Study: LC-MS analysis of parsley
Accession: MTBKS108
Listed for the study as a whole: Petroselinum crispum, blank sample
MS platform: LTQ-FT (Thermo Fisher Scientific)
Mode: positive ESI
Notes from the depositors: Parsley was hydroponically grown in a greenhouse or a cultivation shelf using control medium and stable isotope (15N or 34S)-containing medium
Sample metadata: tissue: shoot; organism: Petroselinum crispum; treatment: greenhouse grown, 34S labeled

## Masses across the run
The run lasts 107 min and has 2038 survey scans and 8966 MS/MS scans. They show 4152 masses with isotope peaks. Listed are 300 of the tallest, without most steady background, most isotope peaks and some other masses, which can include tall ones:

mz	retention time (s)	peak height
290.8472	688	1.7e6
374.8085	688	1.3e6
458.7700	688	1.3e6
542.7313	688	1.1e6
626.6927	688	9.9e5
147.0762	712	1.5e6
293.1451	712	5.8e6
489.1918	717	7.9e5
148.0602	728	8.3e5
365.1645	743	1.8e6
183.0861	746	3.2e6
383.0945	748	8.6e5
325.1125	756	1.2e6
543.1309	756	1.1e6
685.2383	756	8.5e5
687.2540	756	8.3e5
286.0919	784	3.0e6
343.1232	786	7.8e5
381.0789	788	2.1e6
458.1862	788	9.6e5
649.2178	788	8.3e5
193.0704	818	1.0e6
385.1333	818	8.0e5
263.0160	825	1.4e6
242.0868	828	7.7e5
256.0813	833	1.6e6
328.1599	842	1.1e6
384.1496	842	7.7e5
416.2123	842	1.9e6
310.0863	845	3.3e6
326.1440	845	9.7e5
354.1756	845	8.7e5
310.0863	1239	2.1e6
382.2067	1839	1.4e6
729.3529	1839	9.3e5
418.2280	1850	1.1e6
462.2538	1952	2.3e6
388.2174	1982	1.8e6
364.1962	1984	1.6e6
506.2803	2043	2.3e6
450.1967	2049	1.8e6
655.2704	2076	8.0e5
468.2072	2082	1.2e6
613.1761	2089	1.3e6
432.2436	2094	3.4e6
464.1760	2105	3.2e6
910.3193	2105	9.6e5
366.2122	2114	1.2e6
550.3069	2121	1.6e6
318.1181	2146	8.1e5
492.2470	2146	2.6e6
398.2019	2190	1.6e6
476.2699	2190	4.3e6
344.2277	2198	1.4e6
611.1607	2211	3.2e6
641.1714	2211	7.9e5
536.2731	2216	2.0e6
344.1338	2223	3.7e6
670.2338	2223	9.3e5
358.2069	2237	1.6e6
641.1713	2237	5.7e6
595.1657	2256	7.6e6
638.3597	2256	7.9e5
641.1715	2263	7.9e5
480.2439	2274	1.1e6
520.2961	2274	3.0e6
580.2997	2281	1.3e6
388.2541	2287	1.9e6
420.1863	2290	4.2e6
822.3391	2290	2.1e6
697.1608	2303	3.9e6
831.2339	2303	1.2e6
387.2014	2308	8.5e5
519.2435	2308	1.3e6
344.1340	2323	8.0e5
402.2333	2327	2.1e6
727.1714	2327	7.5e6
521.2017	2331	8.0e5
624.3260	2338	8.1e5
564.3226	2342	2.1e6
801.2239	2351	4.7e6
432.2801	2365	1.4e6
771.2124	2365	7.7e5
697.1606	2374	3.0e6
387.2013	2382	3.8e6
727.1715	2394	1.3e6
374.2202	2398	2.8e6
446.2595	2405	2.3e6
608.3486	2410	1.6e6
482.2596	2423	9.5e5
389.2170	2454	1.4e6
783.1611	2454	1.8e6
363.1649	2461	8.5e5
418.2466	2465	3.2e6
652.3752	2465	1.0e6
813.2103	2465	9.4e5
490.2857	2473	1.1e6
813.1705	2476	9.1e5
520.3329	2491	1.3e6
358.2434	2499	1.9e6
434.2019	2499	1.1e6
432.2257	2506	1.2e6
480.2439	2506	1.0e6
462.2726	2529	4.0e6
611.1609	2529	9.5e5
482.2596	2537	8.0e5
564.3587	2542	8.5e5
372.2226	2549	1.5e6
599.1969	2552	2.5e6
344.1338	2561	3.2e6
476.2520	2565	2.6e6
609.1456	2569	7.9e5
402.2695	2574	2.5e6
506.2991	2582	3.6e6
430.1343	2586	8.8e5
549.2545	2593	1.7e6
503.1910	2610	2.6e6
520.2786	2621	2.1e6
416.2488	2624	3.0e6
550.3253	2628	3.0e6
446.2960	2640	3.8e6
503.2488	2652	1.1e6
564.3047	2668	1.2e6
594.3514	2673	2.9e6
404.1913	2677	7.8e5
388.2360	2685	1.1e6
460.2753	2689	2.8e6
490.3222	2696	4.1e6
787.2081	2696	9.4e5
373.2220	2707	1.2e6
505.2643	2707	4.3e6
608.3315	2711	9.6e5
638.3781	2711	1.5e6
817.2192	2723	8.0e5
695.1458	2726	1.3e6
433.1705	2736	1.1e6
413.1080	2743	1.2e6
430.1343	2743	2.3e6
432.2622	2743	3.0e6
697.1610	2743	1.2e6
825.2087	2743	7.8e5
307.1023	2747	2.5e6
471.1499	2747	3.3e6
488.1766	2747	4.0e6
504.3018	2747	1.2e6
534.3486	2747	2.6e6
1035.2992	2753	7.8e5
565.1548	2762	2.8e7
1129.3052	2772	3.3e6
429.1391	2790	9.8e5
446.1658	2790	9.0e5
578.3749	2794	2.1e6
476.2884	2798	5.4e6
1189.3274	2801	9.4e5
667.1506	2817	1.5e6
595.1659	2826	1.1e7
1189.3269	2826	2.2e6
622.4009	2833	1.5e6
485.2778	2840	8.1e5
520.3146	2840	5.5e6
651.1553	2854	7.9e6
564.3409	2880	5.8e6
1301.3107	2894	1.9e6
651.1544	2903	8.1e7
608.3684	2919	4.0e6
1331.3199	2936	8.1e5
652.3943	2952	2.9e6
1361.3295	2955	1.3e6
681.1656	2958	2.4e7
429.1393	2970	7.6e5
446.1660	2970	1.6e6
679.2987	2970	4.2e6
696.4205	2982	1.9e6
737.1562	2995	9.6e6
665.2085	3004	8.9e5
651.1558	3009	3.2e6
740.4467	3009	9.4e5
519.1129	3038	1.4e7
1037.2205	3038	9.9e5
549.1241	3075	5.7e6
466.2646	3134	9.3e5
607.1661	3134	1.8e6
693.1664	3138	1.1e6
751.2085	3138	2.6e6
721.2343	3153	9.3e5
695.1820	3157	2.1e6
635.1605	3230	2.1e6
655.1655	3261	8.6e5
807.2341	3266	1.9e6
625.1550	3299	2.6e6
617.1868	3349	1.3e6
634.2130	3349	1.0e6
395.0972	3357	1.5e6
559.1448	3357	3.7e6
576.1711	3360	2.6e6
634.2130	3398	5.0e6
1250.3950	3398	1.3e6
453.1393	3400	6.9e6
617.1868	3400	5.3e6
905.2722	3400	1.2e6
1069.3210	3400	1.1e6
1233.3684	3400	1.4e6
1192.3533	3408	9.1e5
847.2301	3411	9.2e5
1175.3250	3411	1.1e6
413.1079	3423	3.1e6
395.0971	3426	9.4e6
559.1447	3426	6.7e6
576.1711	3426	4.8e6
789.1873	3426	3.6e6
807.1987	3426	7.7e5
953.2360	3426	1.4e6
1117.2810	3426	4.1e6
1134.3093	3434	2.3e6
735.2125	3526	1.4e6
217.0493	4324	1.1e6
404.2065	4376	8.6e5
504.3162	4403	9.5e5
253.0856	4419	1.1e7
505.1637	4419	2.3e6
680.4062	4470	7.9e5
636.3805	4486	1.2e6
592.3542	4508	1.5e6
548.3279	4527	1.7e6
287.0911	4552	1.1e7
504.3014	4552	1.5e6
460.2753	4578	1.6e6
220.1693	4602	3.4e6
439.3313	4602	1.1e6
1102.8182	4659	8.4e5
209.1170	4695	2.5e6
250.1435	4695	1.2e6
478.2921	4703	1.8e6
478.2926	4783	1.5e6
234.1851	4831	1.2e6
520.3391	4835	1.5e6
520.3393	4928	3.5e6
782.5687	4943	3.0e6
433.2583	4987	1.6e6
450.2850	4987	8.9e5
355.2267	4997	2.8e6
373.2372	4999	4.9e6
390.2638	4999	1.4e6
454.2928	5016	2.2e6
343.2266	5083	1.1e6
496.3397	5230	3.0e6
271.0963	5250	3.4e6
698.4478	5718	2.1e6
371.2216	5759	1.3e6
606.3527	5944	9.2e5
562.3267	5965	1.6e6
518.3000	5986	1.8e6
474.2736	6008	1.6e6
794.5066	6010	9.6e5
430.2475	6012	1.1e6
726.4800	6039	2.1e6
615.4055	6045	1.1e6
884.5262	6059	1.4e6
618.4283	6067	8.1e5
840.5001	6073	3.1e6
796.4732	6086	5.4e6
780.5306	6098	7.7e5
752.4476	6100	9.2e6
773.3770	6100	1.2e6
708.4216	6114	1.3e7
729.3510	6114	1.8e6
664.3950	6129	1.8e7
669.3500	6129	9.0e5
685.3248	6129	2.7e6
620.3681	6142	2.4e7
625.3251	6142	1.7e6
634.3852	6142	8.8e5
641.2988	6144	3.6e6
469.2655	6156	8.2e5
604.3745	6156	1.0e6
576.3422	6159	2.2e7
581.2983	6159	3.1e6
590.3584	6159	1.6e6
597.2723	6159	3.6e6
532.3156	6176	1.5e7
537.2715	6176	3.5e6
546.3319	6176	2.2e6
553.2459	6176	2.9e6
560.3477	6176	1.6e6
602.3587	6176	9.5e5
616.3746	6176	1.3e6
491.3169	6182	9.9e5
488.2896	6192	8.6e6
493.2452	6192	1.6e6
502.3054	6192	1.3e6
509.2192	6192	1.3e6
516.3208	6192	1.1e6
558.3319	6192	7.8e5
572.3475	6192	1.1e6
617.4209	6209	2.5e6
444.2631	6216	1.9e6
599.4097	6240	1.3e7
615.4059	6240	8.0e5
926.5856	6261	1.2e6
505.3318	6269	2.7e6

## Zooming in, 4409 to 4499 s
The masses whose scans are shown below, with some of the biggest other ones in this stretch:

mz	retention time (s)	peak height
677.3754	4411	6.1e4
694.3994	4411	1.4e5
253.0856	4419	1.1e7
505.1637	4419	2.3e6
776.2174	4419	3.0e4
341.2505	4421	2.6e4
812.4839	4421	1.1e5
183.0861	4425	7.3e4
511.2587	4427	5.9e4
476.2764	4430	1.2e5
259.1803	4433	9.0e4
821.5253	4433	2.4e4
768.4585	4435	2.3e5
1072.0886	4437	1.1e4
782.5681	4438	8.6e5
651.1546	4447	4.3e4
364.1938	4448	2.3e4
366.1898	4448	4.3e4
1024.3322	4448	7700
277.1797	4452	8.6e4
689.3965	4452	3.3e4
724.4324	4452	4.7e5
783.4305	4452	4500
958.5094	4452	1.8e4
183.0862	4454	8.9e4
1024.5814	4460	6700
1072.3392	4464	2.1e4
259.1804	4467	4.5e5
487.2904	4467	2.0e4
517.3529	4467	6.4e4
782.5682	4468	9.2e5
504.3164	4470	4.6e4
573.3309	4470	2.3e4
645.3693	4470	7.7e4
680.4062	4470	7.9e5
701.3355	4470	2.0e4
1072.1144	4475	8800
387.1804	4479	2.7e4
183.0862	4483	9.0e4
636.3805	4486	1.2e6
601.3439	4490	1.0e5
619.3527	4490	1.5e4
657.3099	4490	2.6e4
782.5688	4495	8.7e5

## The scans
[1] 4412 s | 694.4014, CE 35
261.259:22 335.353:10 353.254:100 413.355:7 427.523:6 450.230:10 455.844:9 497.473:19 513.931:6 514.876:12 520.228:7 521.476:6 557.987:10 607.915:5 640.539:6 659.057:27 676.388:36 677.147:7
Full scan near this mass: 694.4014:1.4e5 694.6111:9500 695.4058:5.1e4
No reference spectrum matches. Formula candidates: C37H62NO7P2+, score 0.38.

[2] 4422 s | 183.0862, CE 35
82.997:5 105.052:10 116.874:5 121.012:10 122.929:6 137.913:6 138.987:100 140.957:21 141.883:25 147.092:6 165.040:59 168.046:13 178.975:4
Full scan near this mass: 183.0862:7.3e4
Ion formula probably C6H15O6+. Some main peaks are unassigned, so the spectrum may be mixed.

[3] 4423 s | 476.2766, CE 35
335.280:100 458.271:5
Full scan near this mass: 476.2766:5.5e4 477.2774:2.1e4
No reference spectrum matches. Formula candidates: C23H43NO7P+, score 0.47.

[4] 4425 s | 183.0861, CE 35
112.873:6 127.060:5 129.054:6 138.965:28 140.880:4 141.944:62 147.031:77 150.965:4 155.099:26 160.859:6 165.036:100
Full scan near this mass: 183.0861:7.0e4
Ion formula probably C6H15O6+. This scan alone may not settle the call. Some main peaks are unassigned, so the spectrum may be mixed.

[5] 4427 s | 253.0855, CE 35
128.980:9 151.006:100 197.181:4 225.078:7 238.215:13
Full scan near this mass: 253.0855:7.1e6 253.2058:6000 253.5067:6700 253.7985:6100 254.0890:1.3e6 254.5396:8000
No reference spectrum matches. Formula candidates: C8H17N2O5S+, score 0.09.

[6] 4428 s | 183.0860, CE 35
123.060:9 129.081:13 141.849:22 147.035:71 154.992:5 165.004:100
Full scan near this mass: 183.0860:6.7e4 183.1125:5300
Ion formula probably C6H15O6+. This scan alone may not settle the call. Some main peaks are unassigned, so the spectrum may be mixed.

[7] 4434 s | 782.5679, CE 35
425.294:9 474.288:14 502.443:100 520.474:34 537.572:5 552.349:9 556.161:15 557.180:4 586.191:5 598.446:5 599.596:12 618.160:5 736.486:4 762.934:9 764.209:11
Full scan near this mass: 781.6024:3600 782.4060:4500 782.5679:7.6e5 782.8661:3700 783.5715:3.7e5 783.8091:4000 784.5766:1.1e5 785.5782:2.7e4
Ion formula probably C44H81NO8P+. This scan alone may not settle the call.

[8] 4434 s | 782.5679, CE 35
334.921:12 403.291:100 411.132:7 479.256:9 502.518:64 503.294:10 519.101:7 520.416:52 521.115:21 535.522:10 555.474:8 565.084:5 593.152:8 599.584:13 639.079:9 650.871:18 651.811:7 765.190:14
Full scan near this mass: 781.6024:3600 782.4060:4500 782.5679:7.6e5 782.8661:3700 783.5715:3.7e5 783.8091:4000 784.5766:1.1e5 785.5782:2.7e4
Ion formula probably C44H81NO8P+. This scan alone may not settle the call.

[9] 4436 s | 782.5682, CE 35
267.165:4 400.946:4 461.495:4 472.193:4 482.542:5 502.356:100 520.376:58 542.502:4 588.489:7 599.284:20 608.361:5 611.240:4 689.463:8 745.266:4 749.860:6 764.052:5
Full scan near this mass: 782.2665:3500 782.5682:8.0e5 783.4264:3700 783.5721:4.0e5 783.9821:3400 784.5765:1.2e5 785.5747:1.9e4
Likely the lipid PC 36:4 (C44H80NO8P, [M+H]+).
Assigned peaks:
520.376 C27H55NO6P+
502.356 C31H51O3P+•

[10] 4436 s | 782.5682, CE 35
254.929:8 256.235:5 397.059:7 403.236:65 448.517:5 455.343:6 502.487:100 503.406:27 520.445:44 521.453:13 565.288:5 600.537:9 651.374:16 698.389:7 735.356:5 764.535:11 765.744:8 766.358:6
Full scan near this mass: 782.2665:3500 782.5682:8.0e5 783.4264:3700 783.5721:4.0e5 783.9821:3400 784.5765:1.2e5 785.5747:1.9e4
Tentatively the lipid PC 36:4 (C44H80NO8P, [M+H]+). This scan alone may not settle the call.
Assigned peaks:
764.535 C44H77O8P+•
600.537 C39H70NO3+
403.236 C23H33NO5+•

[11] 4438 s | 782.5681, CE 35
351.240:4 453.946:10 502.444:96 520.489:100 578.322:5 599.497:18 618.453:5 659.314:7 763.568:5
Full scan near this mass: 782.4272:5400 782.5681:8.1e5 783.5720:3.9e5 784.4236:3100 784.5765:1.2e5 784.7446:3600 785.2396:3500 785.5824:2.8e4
Tentatively the lipid PC 36:4 (C44H80NO8P, [M+H]+). This scan alone may not settle the call.
Assigned peaks:
520.489 C37H62N+

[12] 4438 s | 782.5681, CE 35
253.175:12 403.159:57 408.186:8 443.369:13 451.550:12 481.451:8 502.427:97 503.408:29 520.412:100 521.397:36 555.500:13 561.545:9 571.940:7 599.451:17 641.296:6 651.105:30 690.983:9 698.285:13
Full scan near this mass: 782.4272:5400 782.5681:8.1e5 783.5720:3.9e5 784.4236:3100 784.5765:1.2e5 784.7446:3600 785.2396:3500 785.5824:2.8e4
Tentatively the lipid PC 36:4 (C44H80NO8P, [M+H]+). This scan alone may not settle the call.
Assigned peaks:
555.500 C34H67O5+
521.397 C28H58O6P+
520.412 C28H59NO5P+
503.408 C32H55O4+
502.427 C32H56NO3+

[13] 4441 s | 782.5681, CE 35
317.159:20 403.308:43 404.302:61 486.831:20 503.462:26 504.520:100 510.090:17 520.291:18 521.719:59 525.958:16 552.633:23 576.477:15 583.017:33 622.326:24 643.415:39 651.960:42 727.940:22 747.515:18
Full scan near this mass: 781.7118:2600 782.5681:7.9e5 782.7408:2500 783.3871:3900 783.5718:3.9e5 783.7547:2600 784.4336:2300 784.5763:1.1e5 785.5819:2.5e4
Ion formula probably C44H81NO8P+. Some main peaks are unassigned, so the spectrum may be mixed.

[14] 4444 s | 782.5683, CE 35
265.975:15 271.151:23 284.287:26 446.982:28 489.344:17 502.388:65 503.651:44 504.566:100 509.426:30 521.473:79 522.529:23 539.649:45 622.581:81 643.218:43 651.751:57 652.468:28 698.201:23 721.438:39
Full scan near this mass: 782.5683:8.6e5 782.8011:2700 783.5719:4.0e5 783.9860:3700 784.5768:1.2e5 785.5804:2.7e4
Ion formula probably C44H81NO8P+.

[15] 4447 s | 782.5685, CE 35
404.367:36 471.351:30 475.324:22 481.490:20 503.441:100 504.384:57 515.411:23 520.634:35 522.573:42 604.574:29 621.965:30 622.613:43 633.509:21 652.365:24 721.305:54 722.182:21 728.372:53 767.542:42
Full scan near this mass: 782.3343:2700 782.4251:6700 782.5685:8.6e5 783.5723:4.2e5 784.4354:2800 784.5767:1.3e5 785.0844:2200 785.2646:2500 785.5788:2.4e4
Ion formula probably C44H81NO8P+.

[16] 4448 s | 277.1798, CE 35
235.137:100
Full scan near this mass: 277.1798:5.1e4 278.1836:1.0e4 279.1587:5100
Ion formula probably C17H25O3+. This scan alone may not settle the call. Some main peaks are unassigned, so the spectrum may be mixed.

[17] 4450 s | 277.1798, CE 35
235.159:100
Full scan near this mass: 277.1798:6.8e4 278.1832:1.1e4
Ion formula probably C17H25O3+. This scan alone may not settle the call. Some main peaks are unassigned, so the spectrum may be mixed.

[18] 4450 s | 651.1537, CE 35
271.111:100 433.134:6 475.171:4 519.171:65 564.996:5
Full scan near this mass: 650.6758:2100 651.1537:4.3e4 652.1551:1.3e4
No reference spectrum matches. Formula candidates: C27H32NaO17+, score 0.79. If right, neutral C27H32O17, [M+Na]+. Under C27H32NaO17+: peaks explained: 433.134 C18H25O12+, 271.111 C20H15O+.

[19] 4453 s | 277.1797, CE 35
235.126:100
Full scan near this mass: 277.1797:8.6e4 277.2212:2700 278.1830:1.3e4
Ion formula probably C17H25O3+. This scan alone may not settle the call. Some main peaks are unassigned, so the spectrum may be mixed.

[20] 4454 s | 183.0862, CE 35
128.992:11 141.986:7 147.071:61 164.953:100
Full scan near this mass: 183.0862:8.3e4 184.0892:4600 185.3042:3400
Ion formula probably C6H15O6+. Some main peaks are unassigned, so the spectrum may be mixed.

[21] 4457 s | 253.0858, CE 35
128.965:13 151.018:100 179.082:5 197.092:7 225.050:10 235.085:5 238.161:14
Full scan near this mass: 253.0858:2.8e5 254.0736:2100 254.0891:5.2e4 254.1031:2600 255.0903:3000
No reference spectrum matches. Formula candidates: C16H13O3+, score 0.64.

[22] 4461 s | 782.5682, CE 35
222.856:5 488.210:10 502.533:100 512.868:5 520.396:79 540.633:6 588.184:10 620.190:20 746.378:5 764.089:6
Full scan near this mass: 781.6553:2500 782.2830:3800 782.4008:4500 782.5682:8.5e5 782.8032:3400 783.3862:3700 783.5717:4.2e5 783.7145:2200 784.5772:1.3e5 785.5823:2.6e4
Tentatively the lipid PC 36:4 (C44H80NO8P, [M+H]+).

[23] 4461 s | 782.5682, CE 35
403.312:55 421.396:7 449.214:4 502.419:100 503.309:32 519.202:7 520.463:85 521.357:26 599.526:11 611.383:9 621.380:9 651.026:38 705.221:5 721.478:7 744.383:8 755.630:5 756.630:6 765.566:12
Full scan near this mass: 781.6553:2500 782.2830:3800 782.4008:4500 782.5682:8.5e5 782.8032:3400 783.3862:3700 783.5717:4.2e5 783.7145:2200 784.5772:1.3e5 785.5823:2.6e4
Ion formula probably C44H81NO8P+.
Assigned peaks:
765.566 C44H80NO7P+•

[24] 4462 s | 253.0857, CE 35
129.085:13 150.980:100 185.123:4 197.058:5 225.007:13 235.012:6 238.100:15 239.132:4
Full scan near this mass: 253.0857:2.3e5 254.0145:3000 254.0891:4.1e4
Ion formula probably C16H13O3+. This scan alone may not settle the call. Some main peaks are unassigned, so the spectrum may be mixed.

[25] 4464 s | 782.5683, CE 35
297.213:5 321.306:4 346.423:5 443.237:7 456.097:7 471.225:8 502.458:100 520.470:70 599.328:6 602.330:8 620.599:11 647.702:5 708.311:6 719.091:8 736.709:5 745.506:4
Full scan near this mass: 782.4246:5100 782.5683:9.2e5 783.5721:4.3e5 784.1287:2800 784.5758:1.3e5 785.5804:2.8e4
Likely the lipid PC 36:4 (C44H80NO8P, [M+H]+).
Assigned peaks:
620.599 C40H78NO3+
520.470 C33H62NO3+

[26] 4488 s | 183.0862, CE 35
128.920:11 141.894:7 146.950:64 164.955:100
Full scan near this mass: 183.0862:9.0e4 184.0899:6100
Ion formula probably C6H15O6+. Some main peaks are unassigned, so the spectrum may be mixed.

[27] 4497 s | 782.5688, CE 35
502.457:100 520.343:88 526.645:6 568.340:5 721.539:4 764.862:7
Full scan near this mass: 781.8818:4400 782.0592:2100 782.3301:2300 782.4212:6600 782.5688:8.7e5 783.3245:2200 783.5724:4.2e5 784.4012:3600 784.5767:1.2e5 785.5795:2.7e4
Ion formula probably C44H81NO8P+. Likely class: Glycerophospholipids.
Assigned peaks:
568.340 C30H51NO7P+

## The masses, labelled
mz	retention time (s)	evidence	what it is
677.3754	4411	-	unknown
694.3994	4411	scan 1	unknown
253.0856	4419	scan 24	tentatively C16H13O3+ (the spectrum may be mixed)
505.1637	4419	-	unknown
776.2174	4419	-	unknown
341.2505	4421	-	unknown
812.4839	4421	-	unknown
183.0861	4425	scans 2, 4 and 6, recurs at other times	tentatively C6H15O6+ (the spectrum may be mixed) (perhaps background, or a peak's tail)
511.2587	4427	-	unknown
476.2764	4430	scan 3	unknown
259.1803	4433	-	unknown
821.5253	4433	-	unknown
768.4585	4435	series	likely an ethoxylated polymer, in a series 44.026 Da apart in neutral mass
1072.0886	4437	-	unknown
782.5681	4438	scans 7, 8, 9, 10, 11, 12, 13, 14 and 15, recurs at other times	likely PC 36:4, C44H80NO8P [M+H]+ (perhaps background, or a peak's tail)
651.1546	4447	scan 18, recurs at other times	unknown (perhaps background, or a peak's tail)
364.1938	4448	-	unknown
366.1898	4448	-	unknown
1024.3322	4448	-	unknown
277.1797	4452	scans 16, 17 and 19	tentatively C17H25O3+ (the spectrum may be mixed)
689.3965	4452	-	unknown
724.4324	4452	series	likely an ethoxylated polymer, in a series 44.026 Da apart in neutral mass
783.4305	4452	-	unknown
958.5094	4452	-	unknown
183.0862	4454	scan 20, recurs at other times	tentatively C6H15O6+ (the spectrum may be mixed) (perhaps background, or a peak's tail)
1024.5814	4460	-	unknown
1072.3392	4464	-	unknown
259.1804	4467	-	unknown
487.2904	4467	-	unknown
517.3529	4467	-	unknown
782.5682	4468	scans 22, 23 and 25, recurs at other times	likely PC 36:4, C44H80NO8P [M+H]+ (perhaps background, or a peak's tail)
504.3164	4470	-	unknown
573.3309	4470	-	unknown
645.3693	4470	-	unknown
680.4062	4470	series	likely an ethoxylated polymer, in a series 44.026 Da apart in neutral mass
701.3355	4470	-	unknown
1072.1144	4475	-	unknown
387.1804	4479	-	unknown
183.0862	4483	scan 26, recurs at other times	tentatively C6H15O6+ (the spectrum may be mixed) (perhaps background, or a peak's tail)
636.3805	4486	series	likely an ethoxylated polymer, in a series 44.026 Da apart in neutral mass
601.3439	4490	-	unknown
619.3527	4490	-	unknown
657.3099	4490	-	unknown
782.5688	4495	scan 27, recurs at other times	tentatively C44H81NO8P+ (perhaps background, or a peak's tail)